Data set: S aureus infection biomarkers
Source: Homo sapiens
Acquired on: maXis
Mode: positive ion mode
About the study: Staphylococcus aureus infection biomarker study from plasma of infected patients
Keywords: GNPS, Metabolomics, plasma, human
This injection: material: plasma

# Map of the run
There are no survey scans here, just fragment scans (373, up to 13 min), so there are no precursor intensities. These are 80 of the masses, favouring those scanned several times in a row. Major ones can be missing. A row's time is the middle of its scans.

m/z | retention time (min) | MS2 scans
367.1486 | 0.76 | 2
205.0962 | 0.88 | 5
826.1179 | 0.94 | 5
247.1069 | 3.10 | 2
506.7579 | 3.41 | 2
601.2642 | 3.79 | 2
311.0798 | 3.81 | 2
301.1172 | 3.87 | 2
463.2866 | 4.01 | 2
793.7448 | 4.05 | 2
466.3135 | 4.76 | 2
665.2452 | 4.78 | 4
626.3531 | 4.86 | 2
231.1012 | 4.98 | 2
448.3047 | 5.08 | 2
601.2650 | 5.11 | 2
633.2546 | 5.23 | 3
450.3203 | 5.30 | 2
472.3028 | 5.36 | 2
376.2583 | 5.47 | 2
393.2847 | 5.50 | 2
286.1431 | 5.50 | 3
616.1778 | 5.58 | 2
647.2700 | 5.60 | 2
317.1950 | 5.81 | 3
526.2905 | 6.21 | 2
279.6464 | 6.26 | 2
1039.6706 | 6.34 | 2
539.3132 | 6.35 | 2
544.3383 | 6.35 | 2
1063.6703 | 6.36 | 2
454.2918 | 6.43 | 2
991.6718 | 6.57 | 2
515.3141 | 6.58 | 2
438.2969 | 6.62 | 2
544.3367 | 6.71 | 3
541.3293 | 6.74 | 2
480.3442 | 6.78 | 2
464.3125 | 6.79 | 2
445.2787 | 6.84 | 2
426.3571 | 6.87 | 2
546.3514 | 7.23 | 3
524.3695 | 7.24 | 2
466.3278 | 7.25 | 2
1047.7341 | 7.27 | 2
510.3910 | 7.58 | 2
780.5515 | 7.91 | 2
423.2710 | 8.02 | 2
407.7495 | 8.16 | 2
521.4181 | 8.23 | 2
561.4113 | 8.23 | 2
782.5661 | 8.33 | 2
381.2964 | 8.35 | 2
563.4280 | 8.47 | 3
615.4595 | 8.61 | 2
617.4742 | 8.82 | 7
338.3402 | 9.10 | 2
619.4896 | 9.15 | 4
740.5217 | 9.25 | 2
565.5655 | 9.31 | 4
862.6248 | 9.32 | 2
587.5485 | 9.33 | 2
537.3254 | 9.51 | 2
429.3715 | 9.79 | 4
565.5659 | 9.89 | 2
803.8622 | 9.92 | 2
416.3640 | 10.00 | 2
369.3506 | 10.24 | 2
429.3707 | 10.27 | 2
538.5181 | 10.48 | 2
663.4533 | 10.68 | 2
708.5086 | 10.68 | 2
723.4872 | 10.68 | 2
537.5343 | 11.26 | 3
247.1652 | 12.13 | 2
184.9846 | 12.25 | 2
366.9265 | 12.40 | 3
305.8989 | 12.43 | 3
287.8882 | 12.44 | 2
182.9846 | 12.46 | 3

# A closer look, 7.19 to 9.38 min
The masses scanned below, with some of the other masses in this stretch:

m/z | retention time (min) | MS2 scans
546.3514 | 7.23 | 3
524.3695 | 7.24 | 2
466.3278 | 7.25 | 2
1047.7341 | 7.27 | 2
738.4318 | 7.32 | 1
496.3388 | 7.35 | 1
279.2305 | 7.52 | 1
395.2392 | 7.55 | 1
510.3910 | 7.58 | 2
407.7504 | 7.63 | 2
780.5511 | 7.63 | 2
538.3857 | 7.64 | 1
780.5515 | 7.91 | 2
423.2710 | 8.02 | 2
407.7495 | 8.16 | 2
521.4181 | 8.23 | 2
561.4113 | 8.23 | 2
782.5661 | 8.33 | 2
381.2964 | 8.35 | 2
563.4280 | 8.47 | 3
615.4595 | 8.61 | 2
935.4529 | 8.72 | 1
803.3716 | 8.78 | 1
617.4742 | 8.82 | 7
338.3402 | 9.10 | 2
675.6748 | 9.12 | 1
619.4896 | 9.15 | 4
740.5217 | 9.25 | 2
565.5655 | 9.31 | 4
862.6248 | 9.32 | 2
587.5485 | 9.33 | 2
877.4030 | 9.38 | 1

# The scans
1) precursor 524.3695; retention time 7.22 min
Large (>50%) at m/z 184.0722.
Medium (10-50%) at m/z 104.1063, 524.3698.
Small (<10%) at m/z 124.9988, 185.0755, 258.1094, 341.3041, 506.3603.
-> LPC 18:0, C26H54NO7P, [M+H]+; lysophosphatidylcholine by its class-specific fragments.

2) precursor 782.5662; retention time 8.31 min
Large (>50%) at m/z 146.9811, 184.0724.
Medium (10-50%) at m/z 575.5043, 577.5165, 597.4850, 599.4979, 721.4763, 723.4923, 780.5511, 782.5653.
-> Precursor loses C3H9N to 723.4923. Best ion formula, uncertain: C42H82NNaO8P+. Class: Glycerophospholipids.

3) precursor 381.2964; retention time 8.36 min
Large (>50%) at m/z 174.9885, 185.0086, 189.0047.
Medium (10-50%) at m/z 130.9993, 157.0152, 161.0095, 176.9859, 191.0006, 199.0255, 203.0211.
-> The ion is C21H42NaO4+. This ion alone may not settle the call. Some main peaks are unassigned, so the spectrum may be mixed.

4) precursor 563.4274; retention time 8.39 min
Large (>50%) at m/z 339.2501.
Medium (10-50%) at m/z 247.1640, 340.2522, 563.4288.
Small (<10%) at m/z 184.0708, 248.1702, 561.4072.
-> Likely formula C32H60O6 ([M+Na]+, ion C32H60NaO6+). A better scan would help confirm this.

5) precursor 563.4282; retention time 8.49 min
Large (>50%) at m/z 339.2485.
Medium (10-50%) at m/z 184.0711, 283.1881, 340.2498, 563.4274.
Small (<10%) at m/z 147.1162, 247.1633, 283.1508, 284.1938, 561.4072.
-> Best ion formula, uncertain: C32H60NaO6+.

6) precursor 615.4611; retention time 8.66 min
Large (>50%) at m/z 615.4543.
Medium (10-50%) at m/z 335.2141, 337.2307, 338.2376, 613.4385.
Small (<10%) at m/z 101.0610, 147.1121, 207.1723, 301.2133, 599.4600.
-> Best ion formula, uncertain: C36H64NaO6+. A better scan would help confirm this.

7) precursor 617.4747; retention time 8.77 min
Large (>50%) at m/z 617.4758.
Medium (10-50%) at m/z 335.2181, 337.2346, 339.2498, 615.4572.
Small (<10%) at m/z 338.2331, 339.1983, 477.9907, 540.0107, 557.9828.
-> Best ion formula, uncertain: C36H66NaO6+. A better scan would help confirm this.

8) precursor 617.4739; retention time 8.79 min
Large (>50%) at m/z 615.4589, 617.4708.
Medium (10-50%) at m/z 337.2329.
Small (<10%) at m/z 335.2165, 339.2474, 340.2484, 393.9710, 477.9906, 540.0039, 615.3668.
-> Best ion formula, uncertain: C36H66NaO6+. A better scan would help confirm this.

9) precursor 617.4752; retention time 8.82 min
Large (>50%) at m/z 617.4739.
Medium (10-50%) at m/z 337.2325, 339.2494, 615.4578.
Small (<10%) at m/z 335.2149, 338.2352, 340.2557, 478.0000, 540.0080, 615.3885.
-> Best ion formula, uncertain: C36H66NaO6+. A better scan would help confirm this.

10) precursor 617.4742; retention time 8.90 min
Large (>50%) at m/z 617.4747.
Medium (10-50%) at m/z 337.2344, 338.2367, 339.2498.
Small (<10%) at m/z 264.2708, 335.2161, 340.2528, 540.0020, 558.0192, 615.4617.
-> Best ion formula, uncertain: C36H66NaO6+. A better scan would help confirm this.

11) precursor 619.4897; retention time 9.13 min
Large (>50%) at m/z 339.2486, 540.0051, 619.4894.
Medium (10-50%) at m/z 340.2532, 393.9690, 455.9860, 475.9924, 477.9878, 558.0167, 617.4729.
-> Best ion formula, uncertain: C36H68NaO6+. This ion alone may not settle the call.

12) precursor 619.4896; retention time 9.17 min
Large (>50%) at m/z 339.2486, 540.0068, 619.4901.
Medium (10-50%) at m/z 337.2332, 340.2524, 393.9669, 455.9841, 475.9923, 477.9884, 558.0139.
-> Best ion formula, uncertain: C36H68NaO6+. This ion alone may not settle the call. Some main peaks are unassigned, so the spectrum may be mixed.

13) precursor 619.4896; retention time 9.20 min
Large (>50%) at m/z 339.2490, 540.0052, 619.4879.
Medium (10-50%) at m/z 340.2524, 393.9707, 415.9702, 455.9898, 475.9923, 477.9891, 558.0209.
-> Best ion formula, uncertain: C36H68NaO6+. This ion alone may not settle the call. Some main peaks are unassigned, so the spectrum may be mixed.

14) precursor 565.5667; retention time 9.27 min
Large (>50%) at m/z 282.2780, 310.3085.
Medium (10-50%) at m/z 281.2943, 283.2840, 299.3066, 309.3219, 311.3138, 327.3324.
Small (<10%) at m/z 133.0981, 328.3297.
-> [M+H]+ of C36H72N2O2; probably N-[2-(hexadecanoylamino)ethyl]octadecanamide, CCCCCCCCCCCCCCCCCC(=O)NCCNC(=O)CCCCCCCCCCCCCCC or a near isomer.

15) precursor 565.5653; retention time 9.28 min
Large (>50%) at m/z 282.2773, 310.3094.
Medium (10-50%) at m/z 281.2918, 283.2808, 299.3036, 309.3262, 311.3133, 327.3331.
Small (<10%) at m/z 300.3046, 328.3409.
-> [M+H]+ of C36H72N2O2; probably N-[2-(hexadecanoylamino)ethyl]octadecanamide, CCCCCCCCCCCCCCCCCC(=O)NCCNC(=O)CCCCCCCCCCCCCCC or a near isomer. Class: Fatty Acyls. A better scan would help confirm this.

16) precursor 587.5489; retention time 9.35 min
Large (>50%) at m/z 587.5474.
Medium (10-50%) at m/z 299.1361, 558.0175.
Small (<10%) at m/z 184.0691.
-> Appears at about the same time as scan 14, and together they fit one molecule, C36H72N2O2, as [M+H]+ there and [M+Na]+ here. That would make the ion C36H72N2NaO2+.

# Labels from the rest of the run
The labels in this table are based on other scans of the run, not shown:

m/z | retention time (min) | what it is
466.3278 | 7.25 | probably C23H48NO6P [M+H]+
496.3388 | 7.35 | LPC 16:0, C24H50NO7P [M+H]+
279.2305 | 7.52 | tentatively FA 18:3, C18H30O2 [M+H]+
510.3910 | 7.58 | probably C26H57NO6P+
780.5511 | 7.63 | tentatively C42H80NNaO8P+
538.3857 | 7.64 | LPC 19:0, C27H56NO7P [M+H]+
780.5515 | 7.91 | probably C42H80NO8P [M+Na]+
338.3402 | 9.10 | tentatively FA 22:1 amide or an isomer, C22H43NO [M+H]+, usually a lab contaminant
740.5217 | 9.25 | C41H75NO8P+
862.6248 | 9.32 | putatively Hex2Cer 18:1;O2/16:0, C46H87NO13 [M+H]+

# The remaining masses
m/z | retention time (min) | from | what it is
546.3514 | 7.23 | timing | probably [M+Na]+ of the molecule that gives 524.3695 (LPC 18:0)
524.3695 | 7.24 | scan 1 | LPC 18:0, C26H54NO7P [M+H]+
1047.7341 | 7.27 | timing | probably [2M+H]+ of the molecule that gives 524.3695 (LPC 18:0)
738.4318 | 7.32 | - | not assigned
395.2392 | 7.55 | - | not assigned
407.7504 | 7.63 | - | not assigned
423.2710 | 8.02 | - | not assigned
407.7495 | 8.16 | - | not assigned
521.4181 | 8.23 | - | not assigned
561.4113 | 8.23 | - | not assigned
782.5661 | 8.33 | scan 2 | tentatively C42H82NNaO8P+
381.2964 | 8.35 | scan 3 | probably C21H42NaO4+ (the spectrum may be mixed)
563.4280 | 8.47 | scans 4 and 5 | probably C32H60O6 [M+Na]+
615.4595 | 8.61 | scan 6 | tentatively C36H64NaO6+
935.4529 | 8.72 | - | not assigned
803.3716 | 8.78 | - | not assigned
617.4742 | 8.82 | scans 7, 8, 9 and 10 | tentatively C36H66NaO6+
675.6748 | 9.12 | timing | probably [2M+H]+ of the molecule that gives 338.3402 (tentatively FA 22:1 amide or an isomer), usually a lab contaminant
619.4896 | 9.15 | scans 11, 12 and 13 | tentatively C36H68NaO6+
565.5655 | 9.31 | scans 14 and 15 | likely N-[2-(hexadecanoylamino)ethyl]octadecanamide or an isomer, C36H72N2O2 [M+H]+, usually a lab contaminant
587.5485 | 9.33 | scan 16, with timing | probably [M+Na]+ of the molecule that gives 565.5655 (likely N-[2-(hexadecanoylamino)ethyl]octadecanamide or an isomer), usually a lab contaminant
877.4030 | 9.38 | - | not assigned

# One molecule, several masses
- At 7.24 min, 3 masses probably come from one molecule, LPC 18:0 (C26H54NO7P): 524.3695 [M+H]+, 546.3514 [M+Na]+ and 1047.7341 [2M+H]+.
- At 9.10 min, 2 masses probably come from one molecule, tentatively FA 22:1 amide or an isomer (C22H43NO), usually a lab contaminant: 338.3402 [M+H]+ and 675.6748 [2M+H]+.
- At 9.31 min, 2 masses probably come from one molecule, likely N-[2-(hexadecanoylamino)ethyl]octadecanamide or an isomer (C36H72N2O2), usually a lab contaminant: 565.5655 [M+H]+ and 587.5485 [M+Na]+.